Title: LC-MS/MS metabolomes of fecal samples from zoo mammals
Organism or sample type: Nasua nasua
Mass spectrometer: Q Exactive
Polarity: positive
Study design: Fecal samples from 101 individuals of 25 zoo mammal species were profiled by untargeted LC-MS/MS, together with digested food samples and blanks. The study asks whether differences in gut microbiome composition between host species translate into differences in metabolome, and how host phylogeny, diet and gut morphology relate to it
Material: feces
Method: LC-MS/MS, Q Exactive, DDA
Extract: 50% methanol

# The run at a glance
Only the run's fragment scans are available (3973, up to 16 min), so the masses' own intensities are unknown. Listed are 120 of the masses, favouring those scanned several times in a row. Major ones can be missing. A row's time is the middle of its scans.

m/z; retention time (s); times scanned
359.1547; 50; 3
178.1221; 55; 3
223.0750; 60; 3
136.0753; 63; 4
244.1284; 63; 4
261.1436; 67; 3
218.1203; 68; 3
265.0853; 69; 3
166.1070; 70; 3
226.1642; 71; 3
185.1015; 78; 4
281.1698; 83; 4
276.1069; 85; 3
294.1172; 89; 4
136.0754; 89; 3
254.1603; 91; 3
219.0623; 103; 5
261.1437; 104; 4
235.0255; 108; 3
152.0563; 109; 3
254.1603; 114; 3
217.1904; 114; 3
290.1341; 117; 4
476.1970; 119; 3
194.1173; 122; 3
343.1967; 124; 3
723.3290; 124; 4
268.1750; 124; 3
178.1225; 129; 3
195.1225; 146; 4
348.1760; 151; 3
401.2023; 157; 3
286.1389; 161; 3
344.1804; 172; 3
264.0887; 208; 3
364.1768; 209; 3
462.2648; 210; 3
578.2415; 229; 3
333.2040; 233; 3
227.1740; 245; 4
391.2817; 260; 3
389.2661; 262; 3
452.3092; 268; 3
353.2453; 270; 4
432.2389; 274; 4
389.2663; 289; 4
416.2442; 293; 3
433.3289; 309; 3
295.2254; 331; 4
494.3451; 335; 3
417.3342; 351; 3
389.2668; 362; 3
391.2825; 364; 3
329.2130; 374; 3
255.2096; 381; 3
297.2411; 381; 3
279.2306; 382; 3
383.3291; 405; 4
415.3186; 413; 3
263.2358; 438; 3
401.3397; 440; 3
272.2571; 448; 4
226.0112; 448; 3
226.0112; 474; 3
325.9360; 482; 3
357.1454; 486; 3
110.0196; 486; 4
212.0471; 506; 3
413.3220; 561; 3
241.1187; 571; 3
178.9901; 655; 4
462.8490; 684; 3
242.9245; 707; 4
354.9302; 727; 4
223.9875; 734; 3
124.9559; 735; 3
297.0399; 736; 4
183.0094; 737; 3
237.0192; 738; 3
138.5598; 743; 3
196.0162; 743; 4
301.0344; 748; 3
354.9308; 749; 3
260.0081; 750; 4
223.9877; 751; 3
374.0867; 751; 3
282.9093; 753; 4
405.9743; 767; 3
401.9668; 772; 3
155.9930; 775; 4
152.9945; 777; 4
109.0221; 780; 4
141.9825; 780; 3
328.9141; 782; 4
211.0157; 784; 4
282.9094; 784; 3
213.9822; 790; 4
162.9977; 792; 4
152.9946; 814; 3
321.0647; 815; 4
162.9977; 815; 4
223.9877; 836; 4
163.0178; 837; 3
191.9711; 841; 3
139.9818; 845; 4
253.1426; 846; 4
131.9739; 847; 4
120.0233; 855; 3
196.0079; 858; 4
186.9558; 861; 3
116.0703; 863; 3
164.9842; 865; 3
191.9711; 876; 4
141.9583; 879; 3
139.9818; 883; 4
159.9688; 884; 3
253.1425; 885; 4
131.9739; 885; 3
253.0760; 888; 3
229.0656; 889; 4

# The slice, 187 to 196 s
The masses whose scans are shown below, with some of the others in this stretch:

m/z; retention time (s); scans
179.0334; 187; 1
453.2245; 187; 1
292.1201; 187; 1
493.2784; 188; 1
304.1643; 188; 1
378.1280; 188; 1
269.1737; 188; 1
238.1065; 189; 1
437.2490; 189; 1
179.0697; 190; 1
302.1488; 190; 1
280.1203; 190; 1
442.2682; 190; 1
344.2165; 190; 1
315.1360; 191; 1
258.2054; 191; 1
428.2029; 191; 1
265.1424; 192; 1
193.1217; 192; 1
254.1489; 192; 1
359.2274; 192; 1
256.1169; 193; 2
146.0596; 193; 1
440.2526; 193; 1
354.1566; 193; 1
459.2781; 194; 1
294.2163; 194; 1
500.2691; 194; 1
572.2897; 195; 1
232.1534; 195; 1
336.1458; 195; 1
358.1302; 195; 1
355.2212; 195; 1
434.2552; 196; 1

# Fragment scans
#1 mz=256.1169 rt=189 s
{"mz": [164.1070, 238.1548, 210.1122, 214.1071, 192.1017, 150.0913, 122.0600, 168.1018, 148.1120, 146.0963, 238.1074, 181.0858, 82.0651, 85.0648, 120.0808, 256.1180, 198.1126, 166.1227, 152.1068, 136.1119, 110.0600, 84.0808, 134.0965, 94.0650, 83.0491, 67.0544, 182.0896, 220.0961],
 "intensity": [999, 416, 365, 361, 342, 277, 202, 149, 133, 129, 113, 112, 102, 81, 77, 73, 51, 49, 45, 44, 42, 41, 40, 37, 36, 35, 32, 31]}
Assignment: Ion C12H18NO5+, likely [M+H]+ of C12H17NO5; structure open.
Annotated peaks:
  m/z 82.0651 C5H8N+
  m/z 84.0808 C5H10N+
  m/z 85.0648 C5H9O+
  m/z 110.0600 C6H8NO+
  m/z 120.0808 C8H10N+
  m/z 122.0600 C7H8NO+
  m/z 136.1119 C9H14N+
  m/z 146.0963 C10H12N+
  m/z 148.1120 C10H14N+
  m/z 150.0913 C9H12NO+
  m/z 152.1068 C9H14NO+
  m/z 164.1070 C10H14NO+
  m/z 166.1227 C10H16NO+
  m/z 168.1018 C9H14NO2+
  m/z 181.0858 C10H13O3+
  m/z 192.1017 C11H14NO2+
  m/z 198.1126 C10H16NO3+
  m/z 210.1122 C11H16NO3+
  m/z 214.1071 C10H16NO4+
  m/z 238.1074 C12H16NO4+
  m/z 256.1180 C12H18NO5+ precursor
Ranked candidates for C12H17NO5 [M+H]+:
  O=Cc1ccc(CO)n1CCCCC(O)C(=O)O (in silico): 0.15
  not listed: 0.85

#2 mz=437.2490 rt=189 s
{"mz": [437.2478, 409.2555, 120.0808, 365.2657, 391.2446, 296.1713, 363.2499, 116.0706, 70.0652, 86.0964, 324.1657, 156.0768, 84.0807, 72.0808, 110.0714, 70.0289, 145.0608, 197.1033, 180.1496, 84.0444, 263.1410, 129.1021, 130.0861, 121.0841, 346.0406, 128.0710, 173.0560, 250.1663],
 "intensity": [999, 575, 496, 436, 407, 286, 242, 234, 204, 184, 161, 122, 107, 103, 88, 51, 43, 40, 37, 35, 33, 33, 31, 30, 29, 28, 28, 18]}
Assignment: Neutral losses: CO to 409.2555, CH2O2 to 391.2446, C2H2O3 to 363.2499. Low-mass fragments fit 156.0768 C6H10N3O2+, 145.0608 C5H9N2O3+, 130.0861 C6H12NO2+, 129.1021 C6H13N2O+, 120.0808 C8H10N+, 116.0706 C5H10NO2+, 86.0964 C5H12N+, 84.0807 C5H10N+, 84.0444 C4H6NO+, 72.0808 C4H10N+, 70.0652 C4H8N+, 70.0289 C3H4NO+. Possible markers: 120.0808 (phenylalanine immonium), 86.0964 (leucine or isoleucine immonium), 84.0807 (lysine or pipecolate immonium). Formula candidates: C20H33N6O5+ 0.45. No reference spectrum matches.

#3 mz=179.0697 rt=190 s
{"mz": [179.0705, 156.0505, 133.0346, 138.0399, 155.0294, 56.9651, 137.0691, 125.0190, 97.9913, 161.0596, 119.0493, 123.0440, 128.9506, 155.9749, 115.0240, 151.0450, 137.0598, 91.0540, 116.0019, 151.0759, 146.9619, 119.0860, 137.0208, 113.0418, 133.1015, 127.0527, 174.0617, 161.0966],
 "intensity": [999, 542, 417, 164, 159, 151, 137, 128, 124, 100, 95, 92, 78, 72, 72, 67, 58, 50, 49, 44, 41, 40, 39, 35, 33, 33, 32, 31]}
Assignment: The ion is C10H11O3+. This scan alone may not settle the call. Some main peaks are unassigned, so the spectrum may be mixed.

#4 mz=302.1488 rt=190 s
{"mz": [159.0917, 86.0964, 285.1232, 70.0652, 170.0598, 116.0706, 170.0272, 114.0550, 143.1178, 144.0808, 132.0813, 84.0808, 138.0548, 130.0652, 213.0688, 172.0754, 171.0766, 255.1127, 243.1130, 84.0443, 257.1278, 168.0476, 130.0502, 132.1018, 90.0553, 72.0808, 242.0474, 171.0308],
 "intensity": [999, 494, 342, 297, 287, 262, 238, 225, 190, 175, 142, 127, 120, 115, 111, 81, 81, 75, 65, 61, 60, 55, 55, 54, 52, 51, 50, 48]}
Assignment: Likely trp-pro, NC(Cc1c[nH]c2ccccc12)C(=O)N1CCCC1C(=O)O or a close isomer (C16H19N3O3, [M+H]+). Likely class: Carboxylic acids and derivatives.
Annotated peaks:
  m/z 70.0652 C4H8N+
  m/z 72.0808 C4H10N+
  m/z 84.0443 C4H6NO+
  m/z 84.0808 C5H10N+
  m/z 86.0964 C5H12N+
  m/z 90.0553 C3H8NO2+
  m/z 114.0550 C5H8NO2+
  m/z 116.0706 C5H10NO2+
  m/z 130.0502 C5H8NO3+
  m/z 130.0652 C9H8N+
  m/z 132.0813 C9H10N+
  m/z 132.1018 C6H14NO2+
  m/z 138.0548 C7H8NO2+
  m/z 143.1178 C7H15N2O+
  m/z 144.0808 C10H10N+
  m/z 159.0917 C10H11N2+
  m/z 170.0598 C11H8NO+
  m/z 171.0766 C7H11N2O3+
  m/z 172.0754 C11H10NO+
  m/z 243.1130 C14H15N2O2+
  m/z 255.1127 C15H15N2O2+
  m/z 257.1278 C15H17N2O2+
  m/z 285.1232 C16H17N2O3+

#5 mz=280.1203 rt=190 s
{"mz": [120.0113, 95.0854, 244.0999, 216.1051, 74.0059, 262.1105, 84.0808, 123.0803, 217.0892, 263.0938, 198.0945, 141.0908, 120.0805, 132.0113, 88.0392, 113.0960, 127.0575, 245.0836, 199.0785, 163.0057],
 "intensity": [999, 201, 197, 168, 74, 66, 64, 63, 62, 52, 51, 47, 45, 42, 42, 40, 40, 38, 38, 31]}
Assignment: Ion C11H22NO5S+, likely [M+H]+ of C11H21NO5S; structure open.
Annotated peaks:
  m/z 74.0059 C2H4NS+
  m/z 84.0808 C5H10N+
  m/z 88.0392 C3H6NO2+
  m/z 95.0854 C7H11+
  m/z 113.0960 C7H13O+
  m/z 120.0113 C3H6NO2S+
  m/z 120.0805 C8H10N+
  m/z 123.0803 C8H11O+
  m/z 127.0575 C7H11S+
  m/z 132.0113 C4H6NO2S+
  m/z 141.0908 C8H13O2+
  m/z 198.0945 C10H16NOS+
  m/z 216.1051 C10H18NO2S+
  m/z 217.0892 C10H17O3S+
  m/z 244.0999 C11H18NO3S+
  m/z 262.1105 C11H20NO4S+
  m/z 263.0938 C11H19O5S+
Ranked candidates for C11H21NO5S [M+H]+:
  CCCCCC(O)C(SCC(N)C(=O)O)C(=O)O (in silico): 0.15
  not listed: 0.85

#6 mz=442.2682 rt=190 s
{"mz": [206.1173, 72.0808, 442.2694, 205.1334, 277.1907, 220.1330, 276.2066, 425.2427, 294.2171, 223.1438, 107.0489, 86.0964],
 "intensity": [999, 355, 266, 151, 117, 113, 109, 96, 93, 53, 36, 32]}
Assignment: Ion C25H36N3O4+, likely [M+H]+ of C25H35N3O4; structure open.
Annotated peaks:
  m/z 72.0808 C4H10N+
  m/z 205.1334 C12H17N2O+
  m/z 206.1173 C12H16NO2+
  m/z 220.1330 C13H18NO2+
  m/z 223.1438 C12H19N2O2+
  m/z 276.2066 C16H26N3O+
  m/z 277.1907 C16H25N2O2+
  m/z 294.2171 C16H28N3O2+
  m/z 425.2427 C25H33N2O4+
  m/z 442.2694 C25H36N3O4+ precursor
Ranked candidates for C25H35N3O4 [M+H]+:
  NCCCCN(CCCNC(=O)CCc1ccc(O)cc1)C(=O)CCc1ccc(O)cc1 (in silico): 0.17
  O=C(CCc1ccc(O)cc1)NCCCCNCCCNC(=O)CCc1ccc(O)cc1 (in silico): 0.03
  not listed: 0.80

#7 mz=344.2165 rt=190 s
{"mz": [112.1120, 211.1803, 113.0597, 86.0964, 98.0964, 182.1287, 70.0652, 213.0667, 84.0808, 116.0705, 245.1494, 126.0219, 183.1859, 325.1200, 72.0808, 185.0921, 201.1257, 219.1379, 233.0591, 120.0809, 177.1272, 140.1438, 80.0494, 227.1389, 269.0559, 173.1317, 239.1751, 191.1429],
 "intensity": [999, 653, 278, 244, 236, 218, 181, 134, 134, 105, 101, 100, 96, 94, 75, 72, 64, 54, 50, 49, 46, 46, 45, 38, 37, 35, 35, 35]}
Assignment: Ion formula probably C16H30N3O5+.
Annotated peaks:
  m/z 70.0652 C4H8N+
  m/z 72.0808 C4H10N+
  m/z 80.0494 C5H6N+
  m/z 84.0808 C5H10N+
  m/z 86.0964 C5H12N+
  m/z 98.0964 C6H12N+
  m/z 112.1120 C7H14N+
  m/z 113.0597 C6H9O2+
  m/z 116.0705 C5H10NO2+
  m/z 120.0809 C8H10N+
  m/z 140.1438 C9H18N+
  m/z 177.1272 C12H17O+
  m/z 182.1287 C9H16N3O+
  m/z 183.1859 C11H23N2+
  m/z 185.0921 C8H13N2O3+
  m/z 211.1803 C12H23N2O+
  m/z 219.1379 C14H19O2+
  m/z 245.1494 C11H21N2O4+

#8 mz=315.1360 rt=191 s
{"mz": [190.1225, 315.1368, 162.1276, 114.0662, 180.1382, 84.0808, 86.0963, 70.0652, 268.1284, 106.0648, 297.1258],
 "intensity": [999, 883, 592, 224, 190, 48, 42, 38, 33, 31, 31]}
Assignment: Ion formula probably C14H23N2O4S+.
Annotated peaks:
  m/z 84.0808 C5H10N+
  m/z 86.0963 C5H12N+
  m/z 162.1276 C11H16N+
  m/z 180.1382 C11H18NO+
  m/z 190.1225 C12H16NO+
  m/z 315.1368 C14H23N2O4S+ precursor

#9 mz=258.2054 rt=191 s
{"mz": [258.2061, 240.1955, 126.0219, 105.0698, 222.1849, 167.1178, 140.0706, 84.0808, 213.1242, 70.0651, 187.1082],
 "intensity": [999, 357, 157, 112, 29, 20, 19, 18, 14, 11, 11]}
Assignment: The ion is C14H28NO3+.
Annotated peaks:
  m/z 84.0808 C5H10N+
  m/z 105.0698 C8H9+
  m/z 140.0706 C7H10NO2+
  m/z 222.1849 C14H24NO+
  m/z 240.1955 C14H26NO2+
  m/z 258.2061 C14H28NO3+ precursor
Ranked candidates for C14H27NO3 [M+H]+:
  CC1NC(CCCCCCCC(=O)O)CCC1O: 0.21
  not listed: 0.79

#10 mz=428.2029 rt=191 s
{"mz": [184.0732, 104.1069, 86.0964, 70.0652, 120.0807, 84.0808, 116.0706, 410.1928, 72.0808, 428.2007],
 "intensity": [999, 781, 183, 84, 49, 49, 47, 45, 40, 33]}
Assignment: Probably LPC 9:1;O2, C17H34NO9P, as [M+H]+.
Annotated peaks:
  m/z 70.0652 C4H8N+
  m/z 84.0808 C5H10N+
  m/z 86.0964 C5H12N+
  m/z 104.1069 C5H14NO+
  m/z 116.0706 C5H10NO2+
  m/z 120.0807 C8H10N+
  m/z 184.0732 C5H15NO4P+
  m/z 410.1928 C17H33NO8P+
  m/z 428.2007 C17H35NO9P+ precursor

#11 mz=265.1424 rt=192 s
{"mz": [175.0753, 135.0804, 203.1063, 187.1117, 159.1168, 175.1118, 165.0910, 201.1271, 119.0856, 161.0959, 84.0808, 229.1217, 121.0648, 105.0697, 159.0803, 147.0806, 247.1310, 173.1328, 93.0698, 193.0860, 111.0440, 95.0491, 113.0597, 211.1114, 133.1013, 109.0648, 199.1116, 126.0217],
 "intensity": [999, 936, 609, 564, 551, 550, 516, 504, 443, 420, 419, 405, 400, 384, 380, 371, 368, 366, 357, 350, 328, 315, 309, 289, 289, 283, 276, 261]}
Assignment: Neutral losses: 2 H2O to 229.1217, 3 H2O to 211.1114, CH2O2 + H2O to 201.1271, C6H10O4 to 119.0856. Low-mass fragments fit 173.1328 C13H17+, 159.1168 C12H15+, 135.0804 C9H11O+, 133.1013 C10H13+, 121.0648 C8H9O+, 119.0856 C9H11+, 113.0597 C6H9O2+, 111.0440 C6H7O2+, 109.0648 C7H9O+, 105.0697 C8H9+, 95.0491 C6H7O+, 93.0698 C7H9+, 84.0808 C5H10N+. Possible markers: 84.0808 (lysine or pipecolate immonium). No confident formula. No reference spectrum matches.

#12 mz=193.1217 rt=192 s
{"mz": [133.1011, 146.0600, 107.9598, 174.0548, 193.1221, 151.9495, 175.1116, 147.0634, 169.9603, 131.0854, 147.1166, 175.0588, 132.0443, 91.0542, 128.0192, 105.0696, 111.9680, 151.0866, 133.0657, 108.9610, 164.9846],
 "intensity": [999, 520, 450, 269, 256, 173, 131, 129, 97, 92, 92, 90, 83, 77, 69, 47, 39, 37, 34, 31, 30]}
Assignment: Likely Jasmonic acid, CCC=CCC1C(=O)CCC1CC(=O)O or a close isomer (C12H18O3, [M+H-H2O]+). Some main peaks are unassigned, so the spectrum may be mixed.

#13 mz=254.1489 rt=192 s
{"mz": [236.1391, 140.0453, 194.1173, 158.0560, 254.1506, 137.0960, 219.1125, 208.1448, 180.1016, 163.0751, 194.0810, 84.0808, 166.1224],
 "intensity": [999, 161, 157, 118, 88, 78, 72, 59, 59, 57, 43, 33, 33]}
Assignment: Ion C12H20N3O3+, likely [M+H]+ of C12H19N3O3; structure open.
Annotated peaks:
  m/z 137.0960 C9H13O+
  m/z 140.0453 C5H6N3O2+
  m/z 158.0560 C5H8N3O3+
  m/z 163.0751 C10H11O2+
  m/z 180.1016 C10H14NO2+
  m/z 194.0810 C10H12NO3+
  m/z 194.1173 C11H16NO2+
  m/z 208.1448 C11H18N3O+
  m/z 219.1125 C12H15N2O2+
  m/z 236.1391 C12H18N3O2+
  m/z 254.1506 C12H20N3O3+ precursor

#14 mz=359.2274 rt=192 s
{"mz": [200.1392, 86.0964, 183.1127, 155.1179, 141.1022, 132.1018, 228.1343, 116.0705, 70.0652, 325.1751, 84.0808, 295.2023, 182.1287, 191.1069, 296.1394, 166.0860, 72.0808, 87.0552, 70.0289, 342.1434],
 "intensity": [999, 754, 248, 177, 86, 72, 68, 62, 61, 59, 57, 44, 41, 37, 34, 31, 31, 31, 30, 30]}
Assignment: [M+H]+ of C16H30N4O5; a weak lead is Asn-Leu-Ile, CCC(C)C(NC(=O)C(CC(C)C)NC(=O)C(N)CC(N)=O)C(=O)O or something close to it. Likely class: Polypeptides.
Annotated peaks:
  m/z 70.0652 C4H8N+
  m/z 84.0808 C5H10N+
  m/z 86.0964 C5H12N+
  m/z 116.0705 C5H10NO2+
  m/z 132.1018 C6H14NO2+
  m/z 141.1022 C7H13N2O+
  m/z 155.1179 C8H15N2O+
  m/z 182.1287 C9H16N3O+
  m/z 183.1127 C9H15N2O2+
  m/z 200.1392 C9H18N3O2+
  m/z 228.1343 C10H18N3O3+

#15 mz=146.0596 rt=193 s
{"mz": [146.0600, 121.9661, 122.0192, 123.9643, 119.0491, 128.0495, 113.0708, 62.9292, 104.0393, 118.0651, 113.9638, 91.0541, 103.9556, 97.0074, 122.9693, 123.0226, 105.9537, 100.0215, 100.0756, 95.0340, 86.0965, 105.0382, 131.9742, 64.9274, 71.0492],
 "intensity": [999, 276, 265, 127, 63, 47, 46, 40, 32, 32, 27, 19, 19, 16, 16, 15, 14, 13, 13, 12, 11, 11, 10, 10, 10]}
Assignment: Ion formula probably C9H8NO+. Possibly formed in the source.

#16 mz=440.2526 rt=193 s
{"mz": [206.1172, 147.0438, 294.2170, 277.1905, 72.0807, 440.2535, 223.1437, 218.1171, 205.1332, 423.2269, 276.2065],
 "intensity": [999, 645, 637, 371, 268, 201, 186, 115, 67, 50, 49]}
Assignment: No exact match. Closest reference: Dicoumaroyl Spermidine, O=C(C=Cc1ccc(O)cc1)NCCCCNCCCNC(=O)C=Cc1ccc(O)cc1 ([M+H]+ 438.2387), shifted by +2.0157 (+H2). Ion C25H34N3O4+, neutral C25H33N3O4. The formula is firmer than the structure.
Annotated peaks:
  m/z 72.0807 C4H10N+
  m/z 147.0438 C9H7O2+
  m/z 205.1332 C12H17N2O+
  m/z 206.1172 C12H16NO2+
  m/z 223.1437 C12H19N2O2+
  m/z 276.2065 C16H26N3O+
  m/z 277.1905 C16H25N2O2+
  m/z 294.2170 C16H28N3O2+
  m/z 423.2269 C25H31N2O4+
  m/z 440.2535 C25H34N3O4+ precursor

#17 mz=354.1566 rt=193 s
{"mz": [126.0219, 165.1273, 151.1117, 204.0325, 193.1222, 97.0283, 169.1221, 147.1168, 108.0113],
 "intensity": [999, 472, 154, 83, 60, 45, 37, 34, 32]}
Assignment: Ion formula probably C14H28NO7S+. This scan alone may not settle the call.
Annotated peaks:
  m/z 97.0283 C5H5O2+
  m/z 126.0219 C2H8NO3S+
  m/z 151.1117 C10H15O+
  m/z 165.1273 C11H17O+
  m/z 193.1222 C12H17O2+

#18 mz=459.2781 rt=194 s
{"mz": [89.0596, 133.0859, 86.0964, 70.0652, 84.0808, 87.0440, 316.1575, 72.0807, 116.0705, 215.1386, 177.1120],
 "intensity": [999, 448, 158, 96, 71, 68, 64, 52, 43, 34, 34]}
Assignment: Ion C21H39N4O7+, likely [M+H]+ of C21H38N4O7; structure open. This scan alone may not settle the call.
Annotated peaks:
  m/z 70.0652 C4H8N+
  m/z 72.0807 C4H10N+
  m/z 84.0808 C5H10N+
  m/z 86.0964 C5H12N+
  m/z 87.0440 C4H7O2+
  m/z 89.0596 C4H9O2+
  m/z 116.0705 C5H10NO2+
  m/z 133.0859 C6H13O3+

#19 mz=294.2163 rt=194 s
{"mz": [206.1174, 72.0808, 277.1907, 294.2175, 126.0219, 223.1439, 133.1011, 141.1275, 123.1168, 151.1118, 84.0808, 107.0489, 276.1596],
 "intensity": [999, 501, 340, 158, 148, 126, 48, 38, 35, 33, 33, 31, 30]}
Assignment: The ion is C16H28N3O2+. Likely class: Phenols.
Annotated peaks:
  m/z 72.0808 C4H10N+
  m/z 133.1011 C10H13+
  m/z 206.1174 C12H16NO2+
  m/z 223.1439 C12H19N2O2+
  m/z 277.1907 C16H25N2O2+
  m/z 294.2175 C16H28N3O2+ precursor

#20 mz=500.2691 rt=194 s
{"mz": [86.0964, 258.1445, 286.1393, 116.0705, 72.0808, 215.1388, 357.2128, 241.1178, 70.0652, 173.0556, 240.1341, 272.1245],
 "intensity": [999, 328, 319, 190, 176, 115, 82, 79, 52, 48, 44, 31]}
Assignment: Ion C22H38N5O8+, likely [M+H]+ of C22H37N5O8; structure open. Likely class: Polypeptides.
Annotated peaks:
  m/z 70.0652 C4H8N+
  m/z 72.0808 C4H10N+
  m/z 86.0964 C5H12N+
  m/z 116.0705 C5H10NO2+
  m/z 173.0556 C6H9N2O4+
  m/z 215.1388 C10H19N2O3+
  m/z 240.1341 C11H18N3O3+
  m/z 241.1178 C11H17N2O4+
  m/z 258.1445 C11H20N3O4+
  m/z 286.1393 C12H20N3O5+
  m/z 357.2128 C16H29N4O5+
Ranked candidates for C22H37N5O8 [M+H]+:
  CCC(C)C(NC(=O)CNC(=O)C(N)CC(=O)O)C(=O)NC(C(=O)N1CCCC1C(=O)O)C(C)C (in silico): 0.12
  not listed: 0.88

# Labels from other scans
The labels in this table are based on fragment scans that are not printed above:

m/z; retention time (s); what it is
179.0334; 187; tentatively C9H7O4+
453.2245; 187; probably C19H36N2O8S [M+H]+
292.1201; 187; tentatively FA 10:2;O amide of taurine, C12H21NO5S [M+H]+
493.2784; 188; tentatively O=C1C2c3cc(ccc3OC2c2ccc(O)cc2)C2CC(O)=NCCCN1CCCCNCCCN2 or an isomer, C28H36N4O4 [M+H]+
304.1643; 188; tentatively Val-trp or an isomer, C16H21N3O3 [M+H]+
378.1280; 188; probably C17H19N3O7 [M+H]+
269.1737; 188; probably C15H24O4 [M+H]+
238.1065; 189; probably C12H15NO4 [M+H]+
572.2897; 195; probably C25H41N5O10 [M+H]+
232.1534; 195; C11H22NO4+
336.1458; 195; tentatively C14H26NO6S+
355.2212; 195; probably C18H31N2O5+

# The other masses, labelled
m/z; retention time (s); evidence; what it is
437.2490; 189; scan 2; unknown
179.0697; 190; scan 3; probably C10H11O3+ (the spectrum may be mixed)
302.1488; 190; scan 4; likely trp-pro or an isomer, C16H19N3O3 [M+H]+
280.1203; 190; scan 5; probably C11H21NO5S [M+H]+
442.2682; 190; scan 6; probably C25H35N3O4 [M+H]+
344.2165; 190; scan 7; tentatively C16H30N3O5+
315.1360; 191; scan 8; tentatively C14H23N2O4S+
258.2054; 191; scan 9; C14H28NO3+
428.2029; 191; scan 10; likely LPC 9:1;O2, C17H34NO9P [M+H]+
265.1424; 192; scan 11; unknown
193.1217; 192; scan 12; likely Jasmonic acid or an isomer, C12H18O3 [M+H-H2O]+ (the spectrum may be mixed)
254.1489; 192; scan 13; probably C12H19N3O3 [M+H]+
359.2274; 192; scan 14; tentatively Asn-Leu-Ile or an isomer, C16H30N4O5 [M+H]+
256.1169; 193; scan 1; probably C12H17NO5 [M+H]+
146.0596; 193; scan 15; tentatively C9H8NO+
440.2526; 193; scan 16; probably C25H33N3O4 [M+H]+
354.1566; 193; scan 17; tentatively C14H28NO7S+
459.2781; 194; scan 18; probably C21H38N4O7 [M+H]+
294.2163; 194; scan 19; C16H28N3O2+
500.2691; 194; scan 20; probably C22H37N5O8 [M+H]+
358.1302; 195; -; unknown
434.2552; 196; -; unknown